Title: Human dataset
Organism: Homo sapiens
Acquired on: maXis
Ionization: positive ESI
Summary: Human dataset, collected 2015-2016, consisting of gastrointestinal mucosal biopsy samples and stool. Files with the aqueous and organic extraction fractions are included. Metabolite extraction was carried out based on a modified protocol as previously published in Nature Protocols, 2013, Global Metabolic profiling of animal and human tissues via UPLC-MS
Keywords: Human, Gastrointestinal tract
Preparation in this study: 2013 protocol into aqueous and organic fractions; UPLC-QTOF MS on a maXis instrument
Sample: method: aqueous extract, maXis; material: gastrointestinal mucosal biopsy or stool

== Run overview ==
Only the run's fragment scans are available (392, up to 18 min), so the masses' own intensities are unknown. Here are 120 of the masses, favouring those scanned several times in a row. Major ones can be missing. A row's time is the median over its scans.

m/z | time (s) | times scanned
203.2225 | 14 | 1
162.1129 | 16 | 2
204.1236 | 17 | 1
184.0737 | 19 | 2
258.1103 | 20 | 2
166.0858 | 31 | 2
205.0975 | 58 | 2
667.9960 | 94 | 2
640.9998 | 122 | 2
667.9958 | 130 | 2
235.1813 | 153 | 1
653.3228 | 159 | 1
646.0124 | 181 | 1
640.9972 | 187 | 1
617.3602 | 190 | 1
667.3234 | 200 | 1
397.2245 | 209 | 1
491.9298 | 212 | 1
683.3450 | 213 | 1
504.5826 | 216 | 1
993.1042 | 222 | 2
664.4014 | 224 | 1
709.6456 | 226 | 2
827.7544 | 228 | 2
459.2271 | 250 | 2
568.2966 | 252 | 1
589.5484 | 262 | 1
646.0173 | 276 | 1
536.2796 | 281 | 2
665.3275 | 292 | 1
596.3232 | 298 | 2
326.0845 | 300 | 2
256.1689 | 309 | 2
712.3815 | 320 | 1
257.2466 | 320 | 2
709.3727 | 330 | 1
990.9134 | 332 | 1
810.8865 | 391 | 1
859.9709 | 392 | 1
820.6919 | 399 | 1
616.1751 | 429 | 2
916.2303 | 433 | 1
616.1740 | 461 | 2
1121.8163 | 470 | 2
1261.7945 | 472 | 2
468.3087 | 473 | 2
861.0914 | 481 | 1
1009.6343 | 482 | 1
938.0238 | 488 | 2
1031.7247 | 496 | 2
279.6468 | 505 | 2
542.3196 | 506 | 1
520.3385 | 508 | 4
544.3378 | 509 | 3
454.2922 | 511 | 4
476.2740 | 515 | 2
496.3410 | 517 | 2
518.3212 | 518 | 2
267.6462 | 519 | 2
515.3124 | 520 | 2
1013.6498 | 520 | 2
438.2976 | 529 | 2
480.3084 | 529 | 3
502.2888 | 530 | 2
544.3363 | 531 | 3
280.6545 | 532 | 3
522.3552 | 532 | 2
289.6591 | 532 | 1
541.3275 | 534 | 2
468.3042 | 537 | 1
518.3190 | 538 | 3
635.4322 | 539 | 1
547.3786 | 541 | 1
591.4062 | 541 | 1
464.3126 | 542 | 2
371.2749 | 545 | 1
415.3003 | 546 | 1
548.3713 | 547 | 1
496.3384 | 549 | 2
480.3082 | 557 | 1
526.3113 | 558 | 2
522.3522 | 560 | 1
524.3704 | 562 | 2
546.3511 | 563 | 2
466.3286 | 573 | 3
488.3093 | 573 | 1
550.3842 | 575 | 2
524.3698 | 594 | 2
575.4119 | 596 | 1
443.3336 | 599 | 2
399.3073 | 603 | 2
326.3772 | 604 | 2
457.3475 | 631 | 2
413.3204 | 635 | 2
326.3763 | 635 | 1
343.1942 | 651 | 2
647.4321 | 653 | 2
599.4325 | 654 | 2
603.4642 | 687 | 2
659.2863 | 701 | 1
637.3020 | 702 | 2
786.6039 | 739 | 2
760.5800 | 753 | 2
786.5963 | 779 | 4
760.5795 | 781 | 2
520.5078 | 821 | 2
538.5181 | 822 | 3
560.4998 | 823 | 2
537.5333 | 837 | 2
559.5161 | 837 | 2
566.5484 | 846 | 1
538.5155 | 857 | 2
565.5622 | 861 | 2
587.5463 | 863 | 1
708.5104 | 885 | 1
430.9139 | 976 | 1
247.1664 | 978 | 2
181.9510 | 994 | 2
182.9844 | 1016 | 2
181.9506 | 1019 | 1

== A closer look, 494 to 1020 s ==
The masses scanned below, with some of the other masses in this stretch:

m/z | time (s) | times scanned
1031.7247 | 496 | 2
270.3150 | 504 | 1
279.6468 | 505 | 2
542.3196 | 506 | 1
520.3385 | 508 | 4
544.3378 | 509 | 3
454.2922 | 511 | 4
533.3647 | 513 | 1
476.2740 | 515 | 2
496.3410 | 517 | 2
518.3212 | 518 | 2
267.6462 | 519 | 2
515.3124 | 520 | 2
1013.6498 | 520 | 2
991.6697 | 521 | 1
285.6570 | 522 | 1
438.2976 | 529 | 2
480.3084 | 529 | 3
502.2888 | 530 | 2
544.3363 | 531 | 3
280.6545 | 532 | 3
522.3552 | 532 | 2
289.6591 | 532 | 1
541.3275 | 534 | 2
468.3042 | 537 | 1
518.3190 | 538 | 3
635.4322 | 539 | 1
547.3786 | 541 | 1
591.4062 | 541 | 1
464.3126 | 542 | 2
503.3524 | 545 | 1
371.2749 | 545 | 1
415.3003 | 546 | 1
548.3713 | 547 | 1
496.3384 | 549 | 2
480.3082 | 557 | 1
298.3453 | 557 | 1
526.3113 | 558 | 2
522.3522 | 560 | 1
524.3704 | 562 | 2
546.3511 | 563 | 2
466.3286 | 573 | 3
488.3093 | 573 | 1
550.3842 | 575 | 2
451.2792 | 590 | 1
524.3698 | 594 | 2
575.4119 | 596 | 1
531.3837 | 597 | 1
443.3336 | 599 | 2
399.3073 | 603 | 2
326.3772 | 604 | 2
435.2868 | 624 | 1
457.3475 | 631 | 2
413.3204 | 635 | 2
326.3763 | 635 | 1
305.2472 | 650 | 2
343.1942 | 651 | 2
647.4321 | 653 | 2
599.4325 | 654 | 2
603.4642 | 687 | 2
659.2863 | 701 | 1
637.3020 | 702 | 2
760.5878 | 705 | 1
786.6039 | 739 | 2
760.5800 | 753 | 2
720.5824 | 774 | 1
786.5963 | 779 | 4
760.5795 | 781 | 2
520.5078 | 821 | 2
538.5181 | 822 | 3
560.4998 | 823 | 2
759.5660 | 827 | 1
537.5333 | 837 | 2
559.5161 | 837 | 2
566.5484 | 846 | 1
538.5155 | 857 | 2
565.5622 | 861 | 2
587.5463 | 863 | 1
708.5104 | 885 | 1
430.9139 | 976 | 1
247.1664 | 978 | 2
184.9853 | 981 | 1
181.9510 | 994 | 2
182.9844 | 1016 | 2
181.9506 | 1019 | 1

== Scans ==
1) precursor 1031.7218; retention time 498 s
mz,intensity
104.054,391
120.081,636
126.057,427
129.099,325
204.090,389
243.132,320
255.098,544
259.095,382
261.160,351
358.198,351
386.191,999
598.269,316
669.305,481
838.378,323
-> Fragments with one fitting formula: 120.081 C8H10N+. Often a marker: 120.081 (phenylalanine immonium); isomers are possible. Formula: undetermined. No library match.

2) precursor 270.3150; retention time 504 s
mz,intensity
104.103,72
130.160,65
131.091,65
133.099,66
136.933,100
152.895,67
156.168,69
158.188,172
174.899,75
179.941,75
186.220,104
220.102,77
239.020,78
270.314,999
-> The ion is C18H40N+. Possibly formed in the source.

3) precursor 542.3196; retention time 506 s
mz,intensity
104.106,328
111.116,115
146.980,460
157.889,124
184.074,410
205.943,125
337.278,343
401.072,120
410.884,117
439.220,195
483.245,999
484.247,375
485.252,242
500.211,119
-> A weak lead: LPC 18:2, C26H50NO7P, [M+Na]+. Estimated probability 0.56.
Annotated peaks:
  483.245 C23H41NaO7P+
  439.220 C21H37NaO6P+
  146.980 C2H5NaO4P+
  111.116 C8H15+
  104.106 C5H14NO+

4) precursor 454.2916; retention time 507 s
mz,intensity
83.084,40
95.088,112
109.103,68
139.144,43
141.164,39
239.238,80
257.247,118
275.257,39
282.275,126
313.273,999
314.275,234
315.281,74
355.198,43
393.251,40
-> [M+H]+ of LPE 16:0, C21H44NO7P (rule-based lipid annotation). Branching and the place of the chain on the backbone are not determined.
Annotated peaks:
  313.273 C19H37O3+
  257.247 C16H33O2+
  239.238 C16H31O+

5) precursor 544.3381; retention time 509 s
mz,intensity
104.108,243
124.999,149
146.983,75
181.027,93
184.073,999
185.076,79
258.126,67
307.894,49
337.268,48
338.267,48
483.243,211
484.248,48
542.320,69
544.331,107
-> A weak lead: LPC 20:4, C28H50NO7P, [M+H]+. Estimated probability 0.54.
Annotated peaks:
  338.267 C20H36NO3+
  184.073 C5H15NO4P+
  146.983 C4H4O4P+
  124.999 C2H6O4P+

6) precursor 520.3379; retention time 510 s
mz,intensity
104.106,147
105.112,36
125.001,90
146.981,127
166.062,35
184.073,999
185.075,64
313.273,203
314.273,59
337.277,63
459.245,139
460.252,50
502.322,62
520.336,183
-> Appears at about the same time as scan 3, and the two masses fit one molecule, C26H50NO7P, as [M+Na]+ there and [M+H]+ here. So this ion is probably C26H51NO7P+.
Annotated peaks:
  520.336 C26H51NO7P+ precursor
  313.273 C19H37O3+
  184.073 C5H15NO4P+
  125.001 C2H6O4P+
  104.106 C5H14NO+

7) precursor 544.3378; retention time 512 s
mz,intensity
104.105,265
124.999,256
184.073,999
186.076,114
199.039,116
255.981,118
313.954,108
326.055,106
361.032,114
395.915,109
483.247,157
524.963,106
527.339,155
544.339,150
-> Best ion formula, uncertain: C28H51NO7P+. Estimated probability 0.79. Class: Glycerophospholipids.
Annotated peaks:
  544.339 C28H51NO7P+ precursor
  199.039 C12H7O3+
  184.073 C5H15NO4P+
  124.999 C2H6O4P+

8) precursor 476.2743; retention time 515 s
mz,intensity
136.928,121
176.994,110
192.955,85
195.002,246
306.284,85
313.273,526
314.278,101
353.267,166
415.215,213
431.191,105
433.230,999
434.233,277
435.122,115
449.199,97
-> Comes out with scan 4, and together they fit one molecule, C21H44NO7P, as [M+H]+ there and [M+Na]+ here. Likely the lipid LPE 16:0 (C21H44NO7P, [M+Na]+). This scan alone may not settle the call. Estimated probability 0.71.
Annotated peaks:
  433.230 C19H39NaO7P+
  353.267 C19H38NaO4+
  313.273 C19H37O3+
  195.002 C3H9NaO6P+

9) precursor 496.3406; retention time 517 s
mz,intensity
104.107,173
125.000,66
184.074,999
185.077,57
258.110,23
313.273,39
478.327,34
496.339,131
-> [M+H]+ of LPC 16:0, C24H50NO7P (rule-based lipid annotation).
Annotated peaks:
  496.339 C24H51NO7P+ precursor
  125.000 C2H6O4P+
  104.107 C5H14NO+

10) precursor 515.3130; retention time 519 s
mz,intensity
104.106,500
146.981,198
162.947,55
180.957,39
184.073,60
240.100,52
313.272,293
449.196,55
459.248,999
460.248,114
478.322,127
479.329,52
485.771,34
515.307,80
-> Mass differences fit C4H8 to 459.248. Fragments with one fitting formula: 104.106 C5H14NO+. Often a marker: 104.106 (choline); isomers are possible. Formula: undetermined. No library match.

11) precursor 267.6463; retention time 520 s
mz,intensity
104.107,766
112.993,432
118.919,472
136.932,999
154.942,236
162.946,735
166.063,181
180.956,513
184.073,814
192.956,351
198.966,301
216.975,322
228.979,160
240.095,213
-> Reads as inorganic or metal-containing ion. This scan alone may not settle the call. Estimated probability 0.78.

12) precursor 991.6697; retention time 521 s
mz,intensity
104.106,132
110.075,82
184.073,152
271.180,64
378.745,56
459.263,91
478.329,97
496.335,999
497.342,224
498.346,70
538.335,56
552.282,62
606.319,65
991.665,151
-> Elutes with scan 9, and together they fit one molecule, C24H50NO7P, as [M+H]+ there and [2M+H]+ here. That would make the ion C48H101N2O14P2+.
Annotated peaks:
  991.665 C48H101N2O14P2+ precursor
  184.073 C5H15NO4P+
  104.106 C5H14NO+

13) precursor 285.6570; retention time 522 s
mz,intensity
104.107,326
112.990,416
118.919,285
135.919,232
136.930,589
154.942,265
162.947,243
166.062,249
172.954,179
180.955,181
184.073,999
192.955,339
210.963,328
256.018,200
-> Formula: undetermined. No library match.

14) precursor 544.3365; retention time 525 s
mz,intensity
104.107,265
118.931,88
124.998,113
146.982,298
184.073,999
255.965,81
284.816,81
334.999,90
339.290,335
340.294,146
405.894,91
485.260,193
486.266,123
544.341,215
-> A weak lead: LPC 20:4, C28H50NO7P, [M+H]+. Estimated probability 0.59.
Annotated peaks:
  544.341 C28H51NO7P+ precursor
  339.290 C21H39O3+
  184.073 C5H15NO4P+
  124.998 C2H6O4P+
  104.107 C5H14NO+

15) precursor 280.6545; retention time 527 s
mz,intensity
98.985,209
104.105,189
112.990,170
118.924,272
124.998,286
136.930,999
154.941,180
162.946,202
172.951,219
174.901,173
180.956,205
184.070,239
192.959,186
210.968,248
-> Reads as inorganic or metal-containing ion. This scan alone may not settle the call. Estimated probability 0.78.

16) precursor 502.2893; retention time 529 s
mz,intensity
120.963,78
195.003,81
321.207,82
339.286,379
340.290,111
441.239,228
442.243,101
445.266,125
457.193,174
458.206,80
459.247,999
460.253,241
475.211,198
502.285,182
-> Likely formula C23H46NO7P ([M+Na]+, ion C23H46NNaO7P+). Estimated probability 0.97. Class: Glycerophospholipids.
Annotated peaks:
  502.285 C23H46NNaO7P+ precursor
  459.247 C21H41NaO7P+
  441.239 C21H39NaO6P+

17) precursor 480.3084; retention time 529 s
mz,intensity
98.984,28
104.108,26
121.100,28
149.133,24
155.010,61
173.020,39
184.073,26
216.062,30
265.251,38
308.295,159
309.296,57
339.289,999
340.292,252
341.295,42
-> Elutes with scan 16, and together they fit one molecule, C23H46NO7P, as [M+Na]+ there and [M+H]+ here. lysophosphatidylethanolamine; LPE 18:1; C23H46NO7P; [M+H]+.
Annotated peaks:
  339.289 C21H39O3+
  308.295 C20H38NO+
  155.010 C3H8O5P+

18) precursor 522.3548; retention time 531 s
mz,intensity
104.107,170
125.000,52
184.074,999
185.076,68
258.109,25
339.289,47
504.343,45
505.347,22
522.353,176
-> [M+H]+ of LPC 18:1, C26H52NO7P (rule-based lipid annotation).
Annotated peaks:
  522.353 C26H53NO7P+ precursor
  504.343 C26H51NO6P+
  339.289 C21H39O3+
  184.074 C5H15NO4P+
  125.000 C2H6O4P+
  104.107 C5H14NO+

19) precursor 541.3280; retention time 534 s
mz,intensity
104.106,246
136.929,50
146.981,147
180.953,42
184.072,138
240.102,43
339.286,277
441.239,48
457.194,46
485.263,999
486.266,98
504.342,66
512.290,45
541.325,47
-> Mass differences fit C4H8 to 485.263. Fragments with one fitting formula: 104.106 C5H14NO+. Often a marker: 104.106 (choline); isomers are possible. Formula: undetermined. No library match.

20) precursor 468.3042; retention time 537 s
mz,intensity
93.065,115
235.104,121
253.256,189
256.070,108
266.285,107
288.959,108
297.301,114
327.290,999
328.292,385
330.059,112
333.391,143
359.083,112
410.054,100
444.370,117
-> The ion is C22H47NO7P+. This scan alone may not settle the call.

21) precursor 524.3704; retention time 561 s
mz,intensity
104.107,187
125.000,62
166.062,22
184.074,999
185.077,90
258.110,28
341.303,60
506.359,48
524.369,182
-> [M+H]+ of LPC 18:0, C26H54NO7P (rule-based lipid annotation).
Annotated peaks:
  524.369 C26H55NO7P+ precursor
  506.359 C26H53NO6P+
  341.303 C21H41O3+
  125.000 C2H6O4P+
  104.107 C5H14NO+

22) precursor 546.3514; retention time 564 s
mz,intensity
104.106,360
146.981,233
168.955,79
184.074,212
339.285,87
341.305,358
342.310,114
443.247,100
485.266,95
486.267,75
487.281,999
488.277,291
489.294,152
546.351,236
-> Comes out with scan 21, and together they fit one molecule, C26H54NO7P, as [M+H]+ there and [M+Na]+ here. Likely the lipid LPC 18:0 (C26H54NO7P, [M+Na]+). Estimated probability 0.88.
Annotated peaks:
  546.351 C26H54NNaO7P+ precursor
  489.294 C23H47NaO7P+
  488.277 C22H44NNaO7P+
  487.281 C23H45NaO7P+
  341.305 C21H41O3+
  339.285 C19H40NaO3+
  146.981 C2H5NaO4P+
  104.106 C5H14NO+

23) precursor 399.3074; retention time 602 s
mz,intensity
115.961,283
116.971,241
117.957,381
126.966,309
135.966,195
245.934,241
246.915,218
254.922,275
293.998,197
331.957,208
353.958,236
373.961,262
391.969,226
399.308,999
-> Best ion formula, uncertain: C21H44NaO5+. This ion alone may not settle the call. Some main peaks are unassigned, so the spectrum may be mixed.

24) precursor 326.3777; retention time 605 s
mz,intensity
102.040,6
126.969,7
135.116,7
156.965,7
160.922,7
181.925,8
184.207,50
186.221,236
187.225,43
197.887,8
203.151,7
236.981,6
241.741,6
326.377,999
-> Tentatively Didecyl-dimethylammonium, CCCCCCCCCC[N+](C)(C)CCCCCCCCCC or a related isomer (C22H48N, [M]+). Estimated probability 0.58. Class: Organonitrogen compounds.
Annotated peaks:
  326.377 C22H48N+ precursor
  186.221 C12H28N+
  184.207 C12H26N+

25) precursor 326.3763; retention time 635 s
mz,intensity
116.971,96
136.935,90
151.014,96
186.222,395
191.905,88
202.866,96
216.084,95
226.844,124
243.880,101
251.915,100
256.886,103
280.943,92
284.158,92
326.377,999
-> Best ion formula, uncertain: C22H48N+.

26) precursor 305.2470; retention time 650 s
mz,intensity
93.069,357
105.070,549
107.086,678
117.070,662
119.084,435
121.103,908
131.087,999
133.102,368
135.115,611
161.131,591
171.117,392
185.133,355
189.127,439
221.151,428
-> The ion is C20H33O2+. Estimated probability 1.00. Class: Fatty Acyls.
Annotated peaks:
  221.151 C14H21O2+
  189.127 C13H17O+
  161.131 C12H17+
  135.115 C10H15+
  133.102 C10H13+
  117.070 C9H9+
  107.086 C8H11+
  105.070 C8H9+
  93.069 C7H9+

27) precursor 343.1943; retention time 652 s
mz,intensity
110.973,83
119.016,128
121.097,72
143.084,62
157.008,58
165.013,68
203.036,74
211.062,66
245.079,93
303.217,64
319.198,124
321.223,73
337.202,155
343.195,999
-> Best ion formula, uncertain: C15H27N4O5+. The call may need more than this one scan.

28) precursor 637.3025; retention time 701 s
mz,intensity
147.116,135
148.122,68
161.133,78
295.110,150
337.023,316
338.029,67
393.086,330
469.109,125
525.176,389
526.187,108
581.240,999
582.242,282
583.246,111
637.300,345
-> Best ion formula, uncertain: C33H51O8P2+. Estimated probability 0.58.
Ranked candidates for C33H50O8P2 [M+H]+:
  CC(C)(C)c1ccc(OP2(=O)OCC3(CO2)COP(=O)(Oc2ccc(C(C)(C)C)cc2C(C)(C)C)OC3)c(C(C)(C)C)c1 0.47
  other 0.53
Annotated peaks:
  637.300 C33H51O8P2+ precursor
  581.240 C29H43O8P2+
  525.176 C25H35O8P2+
  393.086 C15H23O8P2+
  161.133 C12H17+
  147.116 C11H15+

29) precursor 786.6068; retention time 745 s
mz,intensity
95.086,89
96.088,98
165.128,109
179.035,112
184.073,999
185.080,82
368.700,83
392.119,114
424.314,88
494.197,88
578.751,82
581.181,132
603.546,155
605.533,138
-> Fragments with one fitting formula: 165.128 C11H17O+, 95.086 C7H11+. Formula: undetermined. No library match.

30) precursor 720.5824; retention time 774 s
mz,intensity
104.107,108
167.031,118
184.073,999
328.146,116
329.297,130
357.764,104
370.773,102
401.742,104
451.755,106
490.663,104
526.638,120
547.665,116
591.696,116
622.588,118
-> Best ion formula, uncertain: C40H83NO7P+. This scan alone may not settle the call.

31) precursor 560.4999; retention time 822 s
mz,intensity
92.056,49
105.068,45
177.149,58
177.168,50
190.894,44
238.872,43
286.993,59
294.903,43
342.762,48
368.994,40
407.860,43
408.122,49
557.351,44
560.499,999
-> The ion is C34H67NNaO3+. This ion alone may not settle the call.

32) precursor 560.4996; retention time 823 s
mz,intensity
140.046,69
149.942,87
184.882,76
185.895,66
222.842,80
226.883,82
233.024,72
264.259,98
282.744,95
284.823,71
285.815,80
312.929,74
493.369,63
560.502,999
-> The ion is C34H67NNaO3+. This ion alone may not settle the call.

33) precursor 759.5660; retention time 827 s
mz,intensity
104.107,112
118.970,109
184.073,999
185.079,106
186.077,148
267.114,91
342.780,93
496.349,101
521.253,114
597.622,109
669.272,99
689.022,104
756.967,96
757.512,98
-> Best ion formula, uncertain: C41H80N2O8P+.
Annotated peaks:
  184.073 C5H15NO4P+
  104.107 C5H14NO+

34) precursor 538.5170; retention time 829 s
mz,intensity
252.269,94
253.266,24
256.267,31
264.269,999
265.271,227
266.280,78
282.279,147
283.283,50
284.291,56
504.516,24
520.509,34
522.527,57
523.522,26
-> The fragments point to ceramide: Cer 18:1;O2/16:0, C34H67NO3, [M+H]+.
Annotated peaks:
  282.279 C18H36NO+
  264.269 C18H34N+
  252.269 C17H34N+

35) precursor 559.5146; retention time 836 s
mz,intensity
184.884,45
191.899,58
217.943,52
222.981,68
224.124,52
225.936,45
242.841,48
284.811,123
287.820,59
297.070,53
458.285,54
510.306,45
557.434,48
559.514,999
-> Best ion formula, uncertain: C34H68N2NaO2+. This ion alone may not settle the call.

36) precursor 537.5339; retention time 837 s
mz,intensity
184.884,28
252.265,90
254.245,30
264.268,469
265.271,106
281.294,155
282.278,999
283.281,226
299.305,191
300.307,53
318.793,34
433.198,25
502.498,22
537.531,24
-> Best ion formula, uncertain: C34H69N2O2+. Estimated probability 0.63.
Ranked candidates for C34H68N2O2 [M+H]+:
  N-[2-(hexadecanoylamino)ethyl]hexadecanamide, CCCCCCCCCCCCCCCC(=O)NCCNC(=O)CCCCCCCCCCCCCCC 0.33
  N-(2-aminoethyl)-N-hexadecanoylhexadecanamide, CCCCCCCCCCCCCCCC(=O)N(CCN)C(=O)CCCCCCCCCCCCCCC 0.04
  other 0.63
Annotated peaks:
  537.531 C34H69N2O2+ precursor
  299.305 C18H39N2O+
  282.278 C18H36NO+
  281.294 C18H37N2+
  264.268 C18H34N+

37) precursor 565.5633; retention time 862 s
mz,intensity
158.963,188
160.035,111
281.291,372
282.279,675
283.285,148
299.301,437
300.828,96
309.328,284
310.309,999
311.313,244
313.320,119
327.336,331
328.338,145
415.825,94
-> Best ion formula, uncertain: C36H73N2O2+. Estimated probability 0.56.
Ranked candidates for C36H72N2O2 [M+H]+:
  N-[2-(hexadecanoylamino)ethyl]octadecanamide, CCCCCCCCCCCCCCCCCC(=O)NCCNC(=O)CCCCCCCCCCCCCCC 0.40
  N-[4-(hexadecanoylamino)butyl]hexadecanamide, CCCCCCCCCCCCCCCC(=O)NCCCCNC(=O)CCCCCCCCCCCCCCC 0.04
  other 0.56
Annotated peaks:
  327.336 C20H43N2O+
  313.320 C19H41N2O+
  310.309 C20H40NO+
  309.328 C20H41N2+
  282.279 C18H36NO+

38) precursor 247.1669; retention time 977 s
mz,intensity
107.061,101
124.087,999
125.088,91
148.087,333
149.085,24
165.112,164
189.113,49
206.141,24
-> Best ion formula, uncertain: C12H19N6+. Estimated probability 0.74.
Annotated peaks:
  189.113 C10H13N4+
  165.112 C8H13N4+
  148.087 C8H10N3+
  124.087 C6H10N3+

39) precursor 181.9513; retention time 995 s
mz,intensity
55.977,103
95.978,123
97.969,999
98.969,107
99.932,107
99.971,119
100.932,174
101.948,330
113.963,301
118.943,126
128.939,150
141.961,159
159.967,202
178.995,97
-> Reads as inorganic or metal-containing ion. This scan alone may not settle the call. Estimated probability 0.78.

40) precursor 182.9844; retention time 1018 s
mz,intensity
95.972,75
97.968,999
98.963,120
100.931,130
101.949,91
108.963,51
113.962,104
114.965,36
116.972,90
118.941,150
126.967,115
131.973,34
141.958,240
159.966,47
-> Reads as inorganic or metal-containing ion. Estimated probability 0.80.

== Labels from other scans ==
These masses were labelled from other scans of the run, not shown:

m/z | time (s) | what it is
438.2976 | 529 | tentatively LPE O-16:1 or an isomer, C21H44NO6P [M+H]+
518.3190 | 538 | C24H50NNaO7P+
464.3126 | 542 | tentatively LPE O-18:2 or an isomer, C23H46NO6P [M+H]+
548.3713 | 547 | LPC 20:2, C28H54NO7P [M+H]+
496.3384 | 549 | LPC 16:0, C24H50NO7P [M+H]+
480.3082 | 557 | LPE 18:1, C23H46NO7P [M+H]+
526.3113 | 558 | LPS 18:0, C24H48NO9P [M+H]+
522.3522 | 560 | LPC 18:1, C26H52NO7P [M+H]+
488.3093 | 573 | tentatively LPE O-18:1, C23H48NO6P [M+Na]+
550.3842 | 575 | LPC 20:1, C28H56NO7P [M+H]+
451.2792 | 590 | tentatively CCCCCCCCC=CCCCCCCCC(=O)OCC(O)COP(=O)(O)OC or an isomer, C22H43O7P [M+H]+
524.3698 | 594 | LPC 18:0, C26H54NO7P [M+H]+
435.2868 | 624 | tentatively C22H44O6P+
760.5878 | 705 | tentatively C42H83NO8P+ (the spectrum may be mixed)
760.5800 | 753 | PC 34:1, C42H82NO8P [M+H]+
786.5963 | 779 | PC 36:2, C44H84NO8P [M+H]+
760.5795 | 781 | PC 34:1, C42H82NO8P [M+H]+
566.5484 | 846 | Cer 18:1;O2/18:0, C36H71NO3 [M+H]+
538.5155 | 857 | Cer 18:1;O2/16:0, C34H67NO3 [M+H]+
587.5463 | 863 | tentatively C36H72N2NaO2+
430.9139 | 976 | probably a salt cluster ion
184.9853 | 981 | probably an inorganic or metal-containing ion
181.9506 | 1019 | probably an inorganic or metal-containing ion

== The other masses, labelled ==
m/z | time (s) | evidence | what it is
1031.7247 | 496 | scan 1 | not assigned
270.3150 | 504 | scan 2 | probably C18H40N+
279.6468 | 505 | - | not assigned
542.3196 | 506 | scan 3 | tentatively LPC 18:2, C26H50NO7P [M+Na]+
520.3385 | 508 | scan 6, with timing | probably [M+H]+ of the molecule that gives 542.3196 (tentatively LPC 18:2)
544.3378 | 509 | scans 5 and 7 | tentatively LPC 20:4, C28H50NO7P [M+H]+
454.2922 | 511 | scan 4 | LPE 16:0, C21H44NO7P [M+H]+
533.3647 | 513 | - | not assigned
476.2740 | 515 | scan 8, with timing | probably [M+Na]+ of the molecule that gives 454.2922 (LPE 16:0)
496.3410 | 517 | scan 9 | LPC 16:0, C24H50NO7P [M+H]+
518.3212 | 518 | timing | probably [M+Na]+ of the molecule that gives 496.3410 (LPC 16:0)
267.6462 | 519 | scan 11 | probably an inorganic or metal-containing ion
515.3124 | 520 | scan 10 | not assigned
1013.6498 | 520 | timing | probably [2M+Na]+ of the molecule that gives 496.3410 (LPC 16:0)
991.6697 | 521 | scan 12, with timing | probably [2M+H]+ of the molecule that gives 496.3410 (LPC 16:0)
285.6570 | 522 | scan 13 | not assigned
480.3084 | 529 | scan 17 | LPE 18:1, C23H46NO7P [M+H]+
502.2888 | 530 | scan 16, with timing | probably [M+Na]+ of the molecule that gives 480.3084 (LPE 18:1)
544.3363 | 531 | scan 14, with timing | tentatively LPC 20:4, C28H50NO7P [M+H]+, though it may just be [M+Na]+ of the molecule that gives 522.3552 (LPC 18:1)
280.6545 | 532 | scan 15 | probably an inorganic or metal-containing ion
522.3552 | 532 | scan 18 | LPC 18:1, C26H52NO7P [M+H]+
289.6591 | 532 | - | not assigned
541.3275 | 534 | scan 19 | not assigned
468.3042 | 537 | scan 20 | probably C22H47NO7P+
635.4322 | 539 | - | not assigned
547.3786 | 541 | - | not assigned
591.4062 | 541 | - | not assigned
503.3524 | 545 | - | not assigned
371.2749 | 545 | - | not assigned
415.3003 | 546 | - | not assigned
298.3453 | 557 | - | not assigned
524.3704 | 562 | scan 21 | LPC 18:0, C26H54NO7P [M+H]+
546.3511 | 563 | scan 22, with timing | probably [M+Na]+ of the molecule that gives 524.3704 (LPC 18:0)
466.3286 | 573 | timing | probably [M+H]+ of the molecule that gives 488.3093 (tentatively LPE O-18:1)
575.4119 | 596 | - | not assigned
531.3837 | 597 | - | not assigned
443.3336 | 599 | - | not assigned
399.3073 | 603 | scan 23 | tentatively C21H44NaO5+ (the spectrum may be mixed)
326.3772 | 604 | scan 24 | tentatively Didecyl-dimethylammonium or an isomer, C22H48N [M]+, usually a lab contaminant
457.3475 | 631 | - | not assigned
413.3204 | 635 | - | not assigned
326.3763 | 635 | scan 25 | tentatively C22H48N+
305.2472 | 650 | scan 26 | C20H33O2+
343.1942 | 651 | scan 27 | tentatively C15H27N4O5+
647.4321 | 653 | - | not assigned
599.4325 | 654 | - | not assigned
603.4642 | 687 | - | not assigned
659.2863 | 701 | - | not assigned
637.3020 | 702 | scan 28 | tentatively C33H51O8P2+
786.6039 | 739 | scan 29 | not assigned
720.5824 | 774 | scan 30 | tentatively C40H83NO7P+
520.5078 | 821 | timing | probably [M+H-H2O]+ of the molecule that gives 538.5181 (Cer 18:1;O2/16:0)
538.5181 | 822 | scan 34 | Cer 18:1;O2/16:0, C34H67NO3 [M+H]+
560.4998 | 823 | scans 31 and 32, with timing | probably [M+Na]+ of the molecule that gives 538.5181 (Cer 18:1;O2/16:0)
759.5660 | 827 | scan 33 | tentatively C41H80N2O8P+
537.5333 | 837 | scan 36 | tentatively C34H69N2O2+
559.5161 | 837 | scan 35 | tentatively C34H68N2NaO2+
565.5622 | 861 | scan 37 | tentatively C36H73N2O2+
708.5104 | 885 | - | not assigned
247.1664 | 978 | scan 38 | tentatively C12H19N6+
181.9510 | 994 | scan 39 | probably an inorganic or metal-containing ion
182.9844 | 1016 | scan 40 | probably an inorganic or metal-containing ion

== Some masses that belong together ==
- At 506 s, 2 masses probably come from one molecule, tentatively LPC 18:2 (C26H50NO7P): 542.3196 [M+Na]+ and 520.3385 [M+H]+.
- At 511 s, 2 masses probably come from one molecule, LPE 16:0 (C21H44NO7P): 454.2922 [M+H]+ and 476.2740 [M+Na]+.
- At 517 s, 4 masses probably come from one molecule, LPC 16:0 (C24H50NO7P): 496.3410 [M+H]+, 518.3212 [M+Na]+, 991.6697 [2M+H]+ and 1013.6498 [2M+Na]+.
- At 529 s, 2 masses probably come from one molecule, LPE 18:1 (C23H46NO7P): 480.3084 [M+H]+ and 502.2888 [M+Na]+.
- At 562 s, 2 masses probably come from one molecule, LPC 18:0 (C26H54NO7P): 524.3704 [M+H]+ and 546.3511 [M+Na]+.
- At 573 s, 2 masses probably come from one molecule, tentatively LPE O-18:1 (C23H48NO6P): 488.3093 [M+Na]+ and 466.3286 [M+H]+.
- At 822 s, 3 masses probably come from one molecule, Cer 18:1;O2/16:0 (C34H67NO3): 538.5181 [M+H]+, 560.4998 [M+Na]+ and 520.5078 [M+H-H2O]+.